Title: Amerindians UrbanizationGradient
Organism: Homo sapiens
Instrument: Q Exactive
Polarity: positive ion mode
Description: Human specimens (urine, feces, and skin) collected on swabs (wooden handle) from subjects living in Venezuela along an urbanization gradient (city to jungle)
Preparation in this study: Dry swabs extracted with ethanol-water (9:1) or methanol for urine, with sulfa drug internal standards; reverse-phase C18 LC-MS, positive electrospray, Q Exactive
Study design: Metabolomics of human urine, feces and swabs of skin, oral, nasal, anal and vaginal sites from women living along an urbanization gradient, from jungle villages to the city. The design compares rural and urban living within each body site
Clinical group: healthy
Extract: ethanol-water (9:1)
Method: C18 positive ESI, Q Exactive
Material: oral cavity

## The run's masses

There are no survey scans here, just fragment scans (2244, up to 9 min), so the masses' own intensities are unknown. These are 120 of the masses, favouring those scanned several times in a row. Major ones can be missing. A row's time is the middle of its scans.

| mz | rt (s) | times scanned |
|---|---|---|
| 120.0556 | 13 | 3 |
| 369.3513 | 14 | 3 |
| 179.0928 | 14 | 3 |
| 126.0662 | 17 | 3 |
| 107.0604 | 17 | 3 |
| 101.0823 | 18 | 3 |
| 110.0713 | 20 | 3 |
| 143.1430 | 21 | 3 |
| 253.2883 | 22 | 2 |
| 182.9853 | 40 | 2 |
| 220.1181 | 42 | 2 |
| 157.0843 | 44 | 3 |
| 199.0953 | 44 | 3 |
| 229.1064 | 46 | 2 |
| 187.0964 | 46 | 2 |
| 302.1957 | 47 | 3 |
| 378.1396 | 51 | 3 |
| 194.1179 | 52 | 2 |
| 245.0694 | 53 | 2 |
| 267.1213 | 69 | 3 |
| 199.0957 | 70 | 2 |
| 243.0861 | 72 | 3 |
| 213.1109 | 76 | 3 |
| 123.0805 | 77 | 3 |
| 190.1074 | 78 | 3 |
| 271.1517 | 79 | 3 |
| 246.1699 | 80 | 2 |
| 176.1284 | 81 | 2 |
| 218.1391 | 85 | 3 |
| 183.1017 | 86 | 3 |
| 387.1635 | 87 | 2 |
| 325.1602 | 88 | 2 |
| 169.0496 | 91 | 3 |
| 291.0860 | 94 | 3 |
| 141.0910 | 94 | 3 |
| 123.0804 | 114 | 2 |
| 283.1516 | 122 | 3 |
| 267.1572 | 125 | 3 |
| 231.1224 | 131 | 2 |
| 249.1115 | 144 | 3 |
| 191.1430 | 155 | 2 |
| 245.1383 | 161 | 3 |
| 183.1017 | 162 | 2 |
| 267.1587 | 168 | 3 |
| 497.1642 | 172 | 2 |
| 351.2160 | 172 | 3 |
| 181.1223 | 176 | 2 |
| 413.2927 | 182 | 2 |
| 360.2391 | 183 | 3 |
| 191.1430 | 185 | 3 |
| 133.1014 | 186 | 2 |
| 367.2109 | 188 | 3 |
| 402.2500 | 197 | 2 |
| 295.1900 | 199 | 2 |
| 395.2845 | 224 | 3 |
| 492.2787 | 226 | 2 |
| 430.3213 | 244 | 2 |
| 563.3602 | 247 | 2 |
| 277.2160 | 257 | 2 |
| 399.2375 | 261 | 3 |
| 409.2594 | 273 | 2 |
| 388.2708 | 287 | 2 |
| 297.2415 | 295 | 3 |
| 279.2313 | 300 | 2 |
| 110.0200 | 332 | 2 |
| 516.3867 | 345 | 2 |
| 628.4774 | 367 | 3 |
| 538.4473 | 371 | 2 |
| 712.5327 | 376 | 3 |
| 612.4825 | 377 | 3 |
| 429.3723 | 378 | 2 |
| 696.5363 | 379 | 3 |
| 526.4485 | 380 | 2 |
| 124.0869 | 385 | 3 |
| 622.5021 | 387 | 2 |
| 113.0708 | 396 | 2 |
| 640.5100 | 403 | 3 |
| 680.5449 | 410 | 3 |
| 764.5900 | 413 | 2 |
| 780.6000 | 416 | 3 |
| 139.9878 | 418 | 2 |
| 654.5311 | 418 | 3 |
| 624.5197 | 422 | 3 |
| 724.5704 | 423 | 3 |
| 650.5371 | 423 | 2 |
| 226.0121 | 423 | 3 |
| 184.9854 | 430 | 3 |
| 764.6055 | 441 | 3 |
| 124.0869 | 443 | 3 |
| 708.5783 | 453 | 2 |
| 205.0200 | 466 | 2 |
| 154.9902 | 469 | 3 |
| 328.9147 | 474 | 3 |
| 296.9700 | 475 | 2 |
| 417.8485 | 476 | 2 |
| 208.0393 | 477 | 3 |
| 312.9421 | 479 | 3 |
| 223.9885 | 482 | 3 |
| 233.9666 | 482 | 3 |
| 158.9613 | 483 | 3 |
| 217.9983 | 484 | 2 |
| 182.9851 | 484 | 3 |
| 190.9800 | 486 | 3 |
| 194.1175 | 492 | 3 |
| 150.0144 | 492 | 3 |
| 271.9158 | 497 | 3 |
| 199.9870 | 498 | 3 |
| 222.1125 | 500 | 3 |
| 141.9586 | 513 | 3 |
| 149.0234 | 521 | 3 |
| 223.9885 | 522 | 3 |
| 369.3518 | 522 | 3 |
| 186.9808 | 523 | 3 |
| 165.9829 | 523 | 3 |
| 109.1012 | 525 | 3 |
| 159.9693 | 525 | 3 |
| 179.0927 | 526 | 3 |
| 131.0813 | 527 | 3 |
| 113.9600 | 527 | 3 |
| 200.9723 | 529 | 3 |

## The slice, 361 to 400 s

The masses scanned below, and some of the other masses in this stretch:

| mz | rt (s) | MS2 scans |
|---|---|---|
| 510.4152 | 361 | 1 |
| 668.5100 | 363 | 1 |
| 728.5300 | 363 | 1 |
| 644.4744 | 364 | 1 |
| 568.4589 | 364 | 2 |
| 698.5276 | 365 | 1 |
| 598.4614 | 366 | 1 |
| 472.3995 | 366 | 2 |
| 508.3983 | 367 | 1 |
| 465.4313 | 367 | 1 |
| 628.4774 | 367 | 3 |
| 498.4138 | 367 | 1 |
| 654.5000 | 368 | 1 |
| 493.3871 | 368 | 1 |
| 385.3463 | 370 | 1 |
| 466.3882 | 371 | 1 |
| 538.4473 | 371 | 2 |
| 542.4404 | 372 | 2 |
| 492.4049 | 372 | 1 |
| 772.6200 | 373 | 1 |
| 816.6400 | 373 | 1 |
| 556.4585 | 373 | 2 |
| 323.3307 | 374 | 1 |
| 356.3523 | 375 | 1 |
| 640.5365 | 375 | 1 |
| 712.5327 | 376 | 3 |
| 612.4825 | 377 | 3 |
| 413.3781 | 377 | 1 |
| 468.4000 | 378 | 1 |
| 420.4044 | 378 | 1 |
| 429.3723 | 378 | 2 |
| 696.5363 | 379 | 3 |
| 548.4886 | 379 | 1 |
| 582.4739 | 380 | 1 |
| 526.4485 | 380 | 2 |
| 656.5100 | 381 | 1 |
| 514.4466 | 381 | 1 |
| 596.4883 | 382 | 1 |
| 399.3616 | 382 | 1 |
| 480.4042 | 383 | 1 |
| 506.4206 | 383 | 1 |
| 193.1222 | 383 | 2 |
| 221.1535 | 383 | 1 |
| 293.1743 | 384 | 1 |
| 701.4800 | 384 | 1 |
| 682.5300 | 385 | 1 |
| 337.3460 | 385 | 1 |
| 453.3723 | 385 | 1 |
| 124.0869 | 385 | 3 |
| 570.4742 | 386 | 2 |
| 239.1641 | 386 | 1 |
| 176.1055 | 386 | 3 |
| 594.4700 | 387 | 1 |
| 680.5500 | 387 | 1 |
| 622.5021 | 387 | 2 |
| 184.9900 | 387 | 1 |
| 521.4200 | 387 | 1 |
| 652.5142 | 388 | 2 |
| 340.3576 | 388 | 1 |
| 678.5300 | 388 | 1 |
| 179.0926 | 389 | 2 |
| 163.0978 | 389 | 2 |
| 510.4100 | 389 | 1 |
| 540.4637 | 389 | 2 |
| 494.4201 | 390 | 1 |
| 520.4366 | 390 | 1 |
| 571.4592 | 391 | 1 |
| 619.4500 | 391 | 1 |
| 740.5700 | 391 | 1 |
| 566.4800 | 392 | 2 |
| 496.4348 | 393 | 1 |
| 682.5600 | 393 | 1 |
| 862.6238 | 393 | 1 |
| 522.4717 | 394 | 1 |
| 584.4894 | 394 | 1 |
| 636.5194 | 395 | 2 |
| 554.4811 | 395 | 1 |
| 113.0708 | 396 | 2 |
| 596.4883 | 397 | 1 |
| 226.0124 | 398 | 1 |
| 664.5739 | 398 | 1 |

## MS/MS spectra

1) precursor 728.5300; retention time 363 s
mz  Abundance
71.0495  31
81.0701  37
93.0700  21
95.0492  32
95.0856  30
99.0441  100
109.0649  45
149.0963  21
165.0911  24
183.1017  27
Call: Ranked ion formulas (unconfirmed): C40H74NO10+, score 0.69. Under C40H74NO10+: assigned product ions: 183.1017 C10H15O3+, 165.0911 C10H13O2+, 109.0649 C7H9O+, 99.0441 C5H7O2+, 95.0856 C7H11+, 95.0492 C6H7O+, 93.0700 C7H9+, 81.0701 C6H9+, 71.0495 C4H7O+.

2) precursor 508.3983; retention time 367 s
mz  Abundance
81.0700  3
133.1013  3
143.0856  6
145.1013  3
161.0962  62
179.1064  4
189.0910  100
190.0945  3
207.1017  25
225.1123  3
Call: Ion C30H54NO5+, likely [M+NH4]+ of C30H50O5; structure open. A better scan would help confirm this. Estimated probability 0.87.
Peak assignments:
- 207.1017 C12H15O3+
- 189.0910 C12H13O2+
- 161.0962 C11H13O+
- 143.0856 C11H11+

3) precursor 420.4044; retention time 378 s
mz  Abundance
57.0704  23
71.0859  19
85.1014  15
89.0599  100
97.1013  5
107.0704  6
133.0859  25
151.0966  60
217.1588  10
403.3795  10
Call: Ion C24H54NO4+, likely [M+NH4]+ of C24H50O4; structure open. Estimated probability 0.99. Likely class: Organooxygen compounds.
Ranked candidates for C24H50O4 [M+NH4]+:
- 2-[2-(2-octadecoxyethoxy)ethoxy]ethanol, CCCCCCCCCCCCCCCCCCOCCOCCOCCO (0.46)
- CC(C)CCCCCCCCCCCCCCCOCCOCCOCCO (in silico) (0.06)
- not listed (0.48)
Peak assignments:
- 403.3795 C24H51O4+ (loss of NH3)
- 151.0966 C6H15O4+
- 107.0704 C4H11O3+
- 97.1013 C7H13+
- 85.1014 C6H13+
- 71.0859 C5H11+
- 57.0704 C4H9+

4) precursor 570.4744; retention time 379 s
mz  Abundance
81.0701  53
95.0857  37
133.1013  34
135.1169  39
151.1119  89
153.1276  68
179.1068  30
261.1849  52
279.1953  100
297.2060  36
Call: Tentative composition C33H64NO6+. Estimated probability 0.69.
Peak assignments:
- 297.2060 C17H29O4+
- 279.1953 C17H27O3+
- 261.1849 C17H25O2+
- 179.1068 C11H15O2+
- 153.1276 C10H17O+
- 151.1119 C10H15O+
- 135.1169 C10H15+
- 95.0857 C7H11+
- 81.0701 C6H9+

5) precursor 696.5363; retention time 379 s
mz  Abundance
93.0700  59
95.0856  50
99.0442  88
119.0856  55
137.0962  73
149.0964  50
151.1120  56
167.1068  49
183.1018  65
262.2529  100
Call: Tentative composition C40H74NO8+. A better scan would help confirm this. Estimated probability 0.72.
Peak assignments:
- 262.2529 C18H32N+
- 183.1018 C10H15O3+
- 167.1068 C10H15O2+
- 151.1120 C10H15O+
- 137.0962 C9H13O+
- 119.0856 C9H11+
- 99.0442 C5H7O2+
- 95.0856 C7H11+
- 93.0700 C7H9+

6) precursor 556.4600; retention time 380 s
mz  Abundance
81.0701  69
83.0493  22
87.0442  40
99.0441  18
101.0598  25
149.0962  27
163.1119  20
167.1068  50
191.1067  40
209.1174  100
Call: Ion C32H62NO6+, likely [M+NH4]+ of C32H58O6; structure open. Estimated probability 0.84.
Peak assignments:
- 209.1174 C12H17O3+
- 191.1067 C12H15O2+
- 167.1068 C10H15O2+
- 163.1119 C11H15O+
- 101.0598 C5H9O2+
- 99.0441 C5H7O2+
- 87.0442 C4H7O2+
- 83.0493 C5H7O+
- 81.0701 C6H9+

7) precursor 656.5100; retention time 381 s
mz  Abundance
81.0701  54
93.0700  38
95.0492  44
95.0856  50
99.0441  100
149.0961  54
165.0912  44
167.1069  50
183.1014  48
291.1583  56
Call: Tentatively Squamostatin-A, CCCCCCC(O)CCCC(O)C1CCC(C(O)CCC(O)C2CCC(CCCCCCCCCC3=CC(C)OC3=O)O2)O1 or a related isomer (C37H66O8, [M+NH4]+). Estimated probability 0.51. Likely class: Fatty Acyls.
Peak assignments:
- 291.1583 C17H23O4+
- 183.1014 C10H15O3+
- 167.1069 C10H15O2+
- 165.0912 C10H13O2+
- 99.0441 C5H7O2+
- 95.0856 C7H11+
- 95.0492 C6H7O+
- 93.0700 C7H9+
- 81.0701 C6H9+

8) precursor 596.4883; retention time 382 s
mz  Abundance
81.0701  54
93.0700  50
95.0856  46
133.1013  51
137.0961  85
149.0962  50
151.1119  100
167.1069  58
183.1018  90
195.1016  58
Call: Composition C35H66NO6+; not identified further. A better scan would help confirm this. Estimated probability 0.90.
Peak assignments:
- 195.1016 C11H15O3+
- 183.1018 C10H15O3+
- 167.1069 C10H15O2+
- 151.1119 C10H15O+
- 137.0961 C9H13O+
- 95.0856 C7H11+
- 93.0700 C7H9+
- 81.0701 C6H9+

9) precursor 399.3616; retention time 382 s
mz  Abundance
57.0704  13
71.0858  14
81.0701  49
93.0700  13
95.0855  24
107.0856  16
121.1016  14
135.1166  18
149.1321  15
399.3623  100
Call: Composition C28H47O+; not identified further. Estimated probability 0.98.
Peak assignments:
- 399.3623 C28H47O+ precursor
- 149.1321 C11H17+
- 135.1166 C10H15+
- 107.0856 C8H11+
- 95.0855 C7H11+
- 93.0700 C7H9+
- 81.0701 C6H9+
- 71.0858 C5H11+
- 57.0704 C4H9+

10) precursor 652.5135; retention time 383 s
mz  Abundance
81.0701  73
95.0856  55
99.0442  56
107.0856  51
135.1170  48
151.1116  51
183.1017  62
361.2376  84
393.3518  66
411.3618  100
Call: Tentative composition C38H70NO7+. A better scan would help confirm this. Estimated probability 0.66.
Peak assignments:
- 183.1017 C10H15O3+
- 151.1116 C10H15O+
- 135.1170 C10H15+
- 107.0856 C8H11+
- 99.0442 C5H7O2+
- 95.0856 C7H11+
- 81.0701 C6H9+

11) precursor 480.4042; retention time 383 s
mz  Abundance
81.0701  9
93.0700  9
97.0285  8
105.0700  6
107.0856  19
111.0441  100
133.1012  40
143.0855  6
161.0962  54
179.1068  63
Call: Ion C29H54NO4+, likely [M+NH4]+ of C29H50O4; structure open. Estimated probability 0.98.
Peak assignments:
- 179.1068 C11H15O2+
- 161.0962 C11H13O+
- 143.0855 C11H11+
- 111.0441 C6H7O2+
- 107.0856 C8H11+
- 105.0700 C8H9+
- 97.0285 C5H5O2+
- 93.0700 C7H9+
- 81.0701 C6H9+

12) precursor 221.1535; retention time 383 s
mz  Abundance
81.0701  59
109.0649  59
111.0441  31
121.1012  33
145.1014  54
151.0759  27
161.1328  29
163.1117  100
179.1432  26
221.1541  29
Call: Composition C14H21O2+; not identified further. Estimated probability 0.99.
Peak assignments:
- 221.1541 C14H21O2+ precursor
- 179.1432 C12H19O+ (loss of C2H2O)
- 163.1117 C11H15O+ (loss of C3H6O)
- 161.1328 C12H17+ (loss of C2H4O2)
- 151.0759 C9H11O2+ (loss of C5H10)
- 145.1014 C11H13+ (loss of C3H8O2)
- 111.0441 C6H7O2+
- 109.0649 C7H9O+
- 81.0701 C6H9+

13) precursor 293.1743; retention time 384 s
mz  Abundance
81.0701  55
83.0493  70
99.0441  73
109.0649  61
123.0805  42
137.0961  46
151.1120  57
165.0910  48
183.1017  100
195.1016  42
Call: Composition C17H25O4+; not identified further. Estimated probability 0.98.
Peak assignments:
- 195.1016 C11H15O3+ (loss of C6H10O)
- 183.1017 C10H15O3+
- 165.0910 C10H13O2+
- 151.1120 C10H15O+
- 137.0961 C9H13O+
- 109.0649 C7H9O+
- 99.0441 C5H7O2+
- 83.0493 C5H7O+
- 81.0701 C6H9+

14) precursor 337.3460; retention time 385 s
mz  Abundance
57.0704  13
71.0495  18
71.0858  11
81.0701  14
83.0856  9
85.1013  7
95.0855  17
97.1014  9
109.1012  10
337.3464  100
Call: Composition C23H45O+; not identified further. Estimated probability 0.94.
Ranked candidates for C23H46O2 [M+H-H2O]+:
- 6-Hydroxy-4-tricosanone, CCCCCCCCCCCCCCCCCC(O)CC(=O)CCC (0.11)
- CCCCCCCCCCCCCCCCCCCC(=O)CCCO (in silico) (0.04)
- not listed (0.85)
Peak assignments:
- 337.3464 C23H45O+ precursor
- 109.1012 C8H13+
- 97.1014 C7H13+
- 95.0855 C7H11+
- 85.1013 C6H13+
- 83.0856 C6H11+
- 81.0701 C6H9+
- 71.0858 C5H11+
- 71.0495 C4H7O+
- 57.0704 C4H9+

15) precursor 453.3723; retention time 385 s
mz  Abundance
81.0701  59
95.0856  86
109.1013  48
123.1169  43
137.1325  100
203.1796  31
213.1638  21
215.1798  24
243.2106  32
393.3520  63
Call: Composition C31H49O2+; not identified further. Estimated probability 1.00.
Peak assignments:
- 393.3520 C29H45+ (loss of C2H4O2)
- 243.2106 C18H27+
- 215.1798 C16H23+
- 213.1638 C16H21+
- 203.1796 C15H23+
- 137.1325 C10H17+
- 123.1169 C9H15+
- 109.1013 C8H13+
- 95.0856 C7H11+
- 81.0701 C6H9+

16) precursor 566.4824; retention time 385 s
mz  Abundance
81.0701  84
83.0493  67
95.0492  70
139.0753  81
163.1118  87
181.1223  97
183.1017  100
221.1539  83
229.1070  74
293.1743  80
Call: By mass alone: 83.0493 C5H7O+, 81.0701 C6H9+.

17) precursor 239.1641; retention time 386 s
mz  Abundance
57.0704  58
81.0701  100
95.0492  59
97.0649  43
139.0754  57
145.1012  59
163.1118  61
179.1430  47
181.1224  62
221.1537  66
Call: Composition C14H23O3+; not identified further. Estimated probability 0.91.
Peak assignments:
- 221.1537 C14H21O2+ (loss of H2O)
- 181.1224 C11H17O2+ (loss of C3H6O)
- 179.1430 C12H19O+ (loss of C2H4O2)
- 163.1118 C11H15O+ (loss of C3H8O2)
- 145.1012 C11H13+
- 139.0754 C8H11O2+
- 97.0649 C6H9O+
- 95.0492 C6H7O+
- 81.0701 C6H9+
- 57.0704 C4H9+

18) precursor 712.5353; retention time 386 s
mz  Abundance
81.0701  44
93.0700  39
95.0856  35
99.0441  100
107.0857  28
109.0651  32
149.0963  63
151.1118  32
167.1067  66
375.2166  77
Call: Ranked ion formulas (unconfirmed): C40H74NO9+, score 0.74. The first would be C40H73NO9 as [M+H]+. Under C40H74NO9+: peaks explained: 375.2166 C22H31O5+, 167.1067 C10H15O2+, 151.1118 C10H15O+, 109.0651 C7H9O+, 107.0857 C8H11+, 99.0441 C5H7O2+, 95.0856 C7H11+, 93.0700 C7H9+, 81.0701 C6H9+.

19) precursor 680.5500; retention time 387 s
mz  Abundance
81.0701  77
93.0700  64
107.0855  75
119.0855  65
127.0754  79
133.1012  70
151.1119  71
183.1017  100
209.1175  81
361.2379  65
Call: Tentative composition C40H74NO7+. Another ion of the same compound would help confirm this. Estimated probability 0.70.
Peak assignments:
- 361.2379 C22H33O4+
- 209.1175 C12H17O3+
- 183.1017 C10H15O3+
- 151.1119 C10H15O+
- 127.0754 C7H11O2+
- 119.0855 C9H11+
- 107.0855 C8H11+
- 93.0700 C7H9+
- 81.0701 C6H9+

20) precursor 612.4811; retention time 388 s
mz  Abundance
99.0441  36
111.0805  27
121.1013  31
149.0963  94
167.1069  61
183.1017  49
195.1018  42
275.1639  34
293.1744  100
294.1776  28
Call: Tentative composition C35H66NO7+. Estimated probability 0.58.
Peak assignments:
- 293.1744 C17H25O4+
- 275.1639 C17H23O3+
- 195.1018 C11H15O3+
- 183.1017 C10H15O3+
- 167.1069 C10H15O2+
- 111.0805 C7H11O+
- 99.0441 C5H7O2+

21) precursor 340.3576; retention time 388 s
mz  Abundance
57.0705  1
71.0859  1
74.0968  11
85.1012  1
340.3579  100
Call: Ion C22H46NO+, likely [M+H]+ of C22H45NO; structure open. Estimated probability 0.97. Likely class: Fatty Acyls.
Ranked candidates for C22H45NO [M+H]+:
- N,N-diethyloctadecanamide, CCCCCCCCCCCCCCCCCC(=O)N(CC)CC (0.49)
- not listed (0.51)
Peak assignments:
- 340.3579 C22H46NO+ precursor
- 85.1012 C6H13+
- 74.0968 C4H12N+
- 71.0859 C5H11+
- 57.0705 C4H9+

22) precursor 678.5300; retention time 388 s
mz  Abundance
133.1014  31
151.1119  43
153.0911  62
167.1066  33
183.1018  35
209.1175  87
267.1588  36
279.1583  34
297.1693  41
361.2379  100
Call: Ion C40H72NO7+, likely [M+NH4]+ of C40H68O7; structure open. Estimated probability 0.72.
Peak assignments:
- 361.2379 C22H33O4+
- 297.1693 C16H25O5+
- 279.1583 C16H23O4+
- 267.1588 C15H23O4+
- 209.1175 C12H17O3+
- 183.1018 C10H15O3+
- 167.1066 C10H15O2+
- 153.0911 C9H13O2+
- 151.1119 C10H15O+

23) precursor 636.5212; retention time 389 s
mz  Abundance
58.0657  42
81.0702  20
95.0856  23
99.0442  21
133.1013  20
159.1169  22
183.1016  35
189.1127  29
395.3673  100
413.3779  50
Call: Tentative composition C38H70NO6+. Estimated probability 0.81.
Peak assignments:
- 413.3779 C29H49O+
- 189.1127 C9H17O4+
- 183.1016 C10H15O3+
- 159.1169 C12H15+
- 99.0442 C5H7O2+
- 95.0856 C7H11+
- 81.0702 C6H9+

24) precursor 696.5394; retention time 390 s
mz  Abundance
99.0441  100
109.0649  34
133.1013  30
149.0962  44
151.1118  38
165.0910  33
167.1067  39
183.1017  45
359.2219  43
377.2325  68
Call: Tentative composition C40H74NO8+. A better scan would help confirm this. Estimated probability 0.59.
Peak assignments:
- 377.2325 C22H33O5+
- 359.2219 C22H31O4+
- 183.1017 C10H15O3+
- 167.1067 C10H15O2+
- 165.0910 C10H13O2+
- 151.1118 C10H15O+
- 109.0649 C7H9O+
- 99.0441 C5H7O2+

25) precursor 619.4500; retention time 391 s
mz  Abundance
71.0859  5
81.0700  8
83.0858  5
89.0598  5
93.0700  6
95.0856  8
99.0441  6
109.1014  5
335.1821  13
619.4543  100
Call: By mass alone: 109.1014 C8H13+, 95.0856 C7H11+, 93.0700 C7H9+, 89.0598 C4H9O2+, 83.0858 C6H11+, 81.0700 C6H9+, 71.0859 C5H11+. Often a marker: 89.0598 (polyethylene glycol unit); isomers are possible.

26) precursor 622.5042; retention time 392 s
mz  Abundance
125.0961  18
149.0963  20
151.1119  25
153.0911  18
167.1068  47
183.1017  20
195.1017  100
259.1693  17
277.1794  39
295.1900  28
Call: Ranked ion formulas (unconfirmed): C37H68NO6+, score 0.84. The first would be C37H64O6 as [M+NH4]+. Under C37H68NO6+: fragment formulas: 295.1900 C17H27O4+, 277.1794 C17H25O3+, 259.1693 C17H23O2+, 195.1017 C11H15O3+, 183.1017 C10H15O3+, 167.1068 C10H15O2+, 153.0911 C9H13O2+, 151.1119 C10H15O+.

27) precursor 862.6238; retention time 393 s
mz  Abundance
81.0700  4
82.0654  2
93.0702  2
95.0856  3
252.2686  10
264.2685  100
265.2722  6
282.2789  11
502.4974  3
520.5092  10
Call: C46H87NO13, [M+H]+: Hex2Cer 18:1;O2/16:0 or an isomer (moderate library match). Compound class: dihexosylceramide.
Peak assignments:
- 520.5092 C34H66NO2+
- 502.4974 C34H64NO+
- 282.2789 C18H36NO+
- 264.2685 C18H34N+
- 252.2686 C17H34N+
- 95.0856 C7H11+
- 93.0702 C7H9+
- 82.0654 C5H8N+

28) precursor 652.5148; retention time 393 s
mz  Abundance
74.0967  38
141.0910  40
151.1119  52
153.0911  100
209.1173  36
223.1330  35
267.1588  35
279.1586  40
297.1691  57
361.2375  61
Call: Tentative composition C38H70NO7+. Estimated probability 0.72.
Peak assignments:
- 297.1691 C16H25O5+
- 279.1586 C16H23O4+
- 267.1588 C15H23O4+
- 223.1330 C13H19O3+
- 209.1173 C12H17O3+
- 153.0911 C9H13O2+
- 151.1119 C10H15O+
- 141.0910 C8H13O2+

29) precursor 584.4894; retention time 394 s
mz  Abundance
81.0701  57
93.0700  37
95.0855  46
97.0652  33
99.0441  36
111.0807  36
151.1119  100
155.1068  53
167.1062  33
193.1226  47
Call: Tentative composition C34H66NO6+. Another ion of the same compound would help confirm this. Estimated probability 0.78.
Peak assignments:
- 193.1226 C12H17O2+
- 167.1062 C10H15O2+
- 155.1068 C9H15O2+
- 151.1119 C10H15O+
- 111.0807 C7H11O+
- 99.0441 C5H7O2+
- 97.0652 C6H9O+
- 95.0855 C7H11+
- 93.0700 C7H9+
- 81.0701 C6H9+

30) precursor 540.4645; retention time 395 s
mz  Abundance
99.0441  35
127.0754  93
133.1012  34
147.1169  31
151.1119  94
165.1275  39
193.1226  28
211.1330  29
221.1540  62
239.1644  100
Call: By mass alone: 151.1119 C10H15O+, 147.1169 C11H15+. Ranked ion formulas (unconfirmed): C32H62NO5+, score 0.43.

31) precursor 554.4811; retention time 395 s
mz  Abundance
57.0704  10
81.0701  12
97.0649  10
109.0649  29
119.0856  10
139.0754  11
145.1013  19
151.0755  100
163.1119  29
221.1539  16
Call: Tentative composition C33H64NO5+. Another ion of the same compound would help confirm this. Estimated probability 0.50.
Peak assignments:
- 221.1539 C14H21O2+
- 163.1119 C11H15O+
- 151.0755 C9H11O2+
- 145.1013 C11H13+
- 139.0754 C8H11O2+
- 119.0856 C9H11+
- 109.0649 C7H9O+
- 97.0649 C6H9O+
- 81.0701 C6H9+
- 57.0704 C4H9+

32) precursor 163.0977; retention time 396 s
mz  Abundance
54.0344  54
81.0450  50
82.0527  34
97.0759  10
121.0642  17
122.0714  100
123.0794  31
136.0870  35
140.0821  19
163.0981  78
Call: Composition C8H11N4+; not identified further. Estimated probability 1.00.
Peak assignments:
- 163.0981 C8H11N4+ precursor
- 136.0870 C7H10N3+ (loss of HCN)
- 122.0714 C6H8N3+ (loss of C2H3N)
- 121.0642 C6H7N3+•
- 97.0759 C5H9N2+ (loss of C3H2N2)
- 81.0450 C4H5N2+ (loss of C4H6N2)
- 54.0344 C3H4N+

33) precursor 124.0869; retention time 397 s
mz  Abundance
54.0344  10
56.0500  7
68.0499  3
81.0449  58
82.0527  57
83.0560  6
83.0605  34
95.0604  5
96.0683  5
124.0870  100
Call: Composition C6H10N3+; not identified further. Estimated probability 1.00.
Peak assignments:
- 124.0870 C6H10N3+ precursor
- 95.0604 C5H7N2+ (loss of CH3N)
- 83.0605 C4H7N2+ (loss of C2H3N)
- 81.0449 C4H5N2+ (loss of C2H5N)
- 68.0499 C4H6N+ (loss of C2H4N2)
- 56.0500 C3H6N+ (loss of C3H4N2)
- 54.0344 C3H4N+ (loss of C3H6N2)

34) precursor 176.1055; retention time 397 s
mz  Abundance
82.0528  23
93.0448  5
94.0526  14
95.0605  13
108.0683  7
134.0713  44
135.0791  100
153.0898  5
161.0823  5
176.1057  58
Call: By mass alone: 134.0713 C7H8N3+.

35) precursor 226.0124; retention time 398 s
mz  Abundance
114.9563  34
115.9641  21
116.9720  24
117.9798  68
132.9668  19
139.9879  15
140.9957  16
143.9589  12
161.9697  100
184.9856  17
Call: Reads as inorganic or metal-containing ion. Estimated probability 0.80.

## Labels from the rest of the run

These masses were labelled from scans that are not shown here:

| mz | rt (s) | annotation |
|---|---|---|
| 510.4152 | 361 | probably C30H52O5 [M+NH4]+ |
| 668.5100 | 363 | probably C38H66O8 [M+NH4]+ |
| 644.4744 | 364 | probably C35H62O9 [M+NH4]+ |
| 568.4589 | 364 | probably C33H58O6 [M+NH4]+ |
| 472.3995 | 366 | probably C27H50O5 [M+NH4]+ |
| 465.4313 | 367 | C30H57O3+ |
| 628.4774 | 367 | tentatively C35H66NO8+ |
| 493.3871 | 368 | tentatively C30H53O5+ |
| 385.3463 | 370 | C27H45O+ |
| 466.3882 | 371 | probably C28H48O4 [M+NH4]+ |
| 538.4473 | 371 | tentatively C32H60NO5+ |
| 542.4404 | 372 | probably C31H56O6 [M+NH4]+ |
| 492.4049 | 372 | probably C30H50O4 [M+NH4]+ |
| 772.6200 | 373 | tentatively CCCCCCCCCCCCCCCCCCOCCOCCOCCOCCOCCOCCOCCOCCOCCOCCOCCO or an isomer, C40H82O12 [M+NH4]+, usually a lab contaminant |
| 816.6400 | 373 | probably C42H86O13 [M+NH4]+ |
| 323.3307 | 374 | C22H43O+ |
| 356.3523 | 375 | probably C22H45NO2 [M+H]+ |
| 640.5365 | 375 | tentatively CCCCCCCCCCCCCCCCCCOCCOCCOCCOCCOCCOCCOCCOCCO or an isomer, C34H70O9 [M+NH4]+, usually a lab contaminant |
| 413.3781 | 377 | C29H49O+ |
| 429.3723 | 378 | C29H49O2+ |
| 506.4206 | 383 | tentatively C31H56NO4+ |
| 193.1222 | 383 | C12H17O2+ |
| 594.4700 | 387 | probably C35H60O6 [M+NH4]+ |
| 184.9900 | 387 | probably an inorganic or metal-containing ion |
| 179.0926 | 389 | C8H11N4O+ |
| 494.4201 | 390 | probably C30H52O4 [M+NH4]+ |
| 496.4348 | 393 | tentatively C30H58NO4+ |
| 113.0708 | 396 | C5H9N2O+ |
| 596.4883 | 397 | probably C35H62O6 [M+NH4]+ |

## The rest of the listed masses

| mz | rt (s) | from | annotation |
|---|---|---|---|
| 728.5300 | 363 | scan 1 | unlabelled |
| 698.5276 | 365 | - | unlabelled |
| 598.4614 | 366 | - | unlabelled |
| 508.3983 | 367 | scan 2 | probably C30H50O5 [M+NH4]+ |
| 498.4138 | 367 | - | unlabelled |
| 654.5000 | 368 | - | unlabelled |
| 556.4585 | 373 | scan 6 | probably C32H58O6 [M+NH4]+ |
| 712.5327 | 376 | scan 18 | unlabelled |
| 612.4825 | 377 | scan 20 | tentatively C35H66NO7+ |
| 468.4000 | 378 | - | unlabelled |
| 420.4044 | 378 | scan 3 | probably C24H50O4 [M+NH4]+ |
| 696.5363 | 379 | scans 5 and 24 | tentatively C40H74NO8+ |
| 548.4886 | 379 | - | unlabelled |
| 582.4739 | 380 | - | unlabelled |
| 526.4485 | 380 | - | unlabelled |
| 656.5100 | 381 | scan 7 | tentatively Squamostatin-A or an isomer, C37H66O8 [M+NH4]+ |
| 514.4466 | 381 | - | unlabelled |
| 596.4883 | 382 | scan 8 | probably C35H66NO6+ |
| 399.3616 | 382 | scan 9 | C28H47O+ |
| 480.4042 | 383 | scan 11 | probably C29H50O4 [M+NH4]+ |
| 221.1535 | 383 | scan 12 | C14H21O2+ |
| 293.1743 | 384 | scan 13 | C17H25O4+ |
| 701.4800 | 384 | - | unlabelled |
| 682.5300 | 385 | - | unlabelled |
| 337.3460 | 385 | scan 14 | C23H45O+ |
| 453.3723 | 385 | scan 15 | C31H49O2+ |
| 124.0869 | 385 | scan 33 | C6H10N3+ |
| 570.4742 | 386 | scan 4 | tentatively C33H64NO6+ |
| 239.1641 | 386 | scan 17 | C14H23O3+ |
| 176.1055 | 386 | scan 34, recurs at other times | unlabelled (perhaps background, or a peak's tail) |
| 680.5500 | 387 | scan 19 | tentatively C40H74NO7+ |
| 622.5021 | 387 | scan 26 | unlabelled |
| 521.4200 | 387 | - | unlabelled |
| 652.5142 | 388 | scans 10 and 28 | tentatively C38H70NO7+ |
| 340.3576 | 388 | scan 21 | probably C22H45NO [M+H]+ |
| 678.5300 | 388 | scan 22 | probably C40H68O7 [M+NH4]+ |
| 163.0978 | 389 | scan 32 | C8H11N4+ |
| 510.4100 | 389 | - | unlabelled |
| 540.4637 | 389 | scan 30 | unlabelled |
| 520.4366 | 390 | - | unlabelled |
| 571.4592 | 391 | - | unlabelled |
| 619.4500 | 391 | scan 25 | unlabelled |
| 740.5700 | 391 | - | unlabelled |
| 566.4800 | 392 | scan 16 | unlabelled |
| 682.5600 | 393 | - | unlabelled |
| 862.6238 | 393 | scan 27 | tentatively Hex2Cer 18:1;O2/16:0 or an isomer, C46H87NO13 [M+H]+ |
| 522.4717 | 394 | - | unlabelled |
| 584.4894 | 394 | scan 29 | tentatively C34H66NO6+ |
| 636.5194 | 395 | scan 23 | tentatively C38H70NO6+ |
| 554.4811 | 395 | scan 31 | tentatively C33H64NO5+ |
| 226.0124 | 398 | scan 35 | probably an inorganic or metal-containing ion |
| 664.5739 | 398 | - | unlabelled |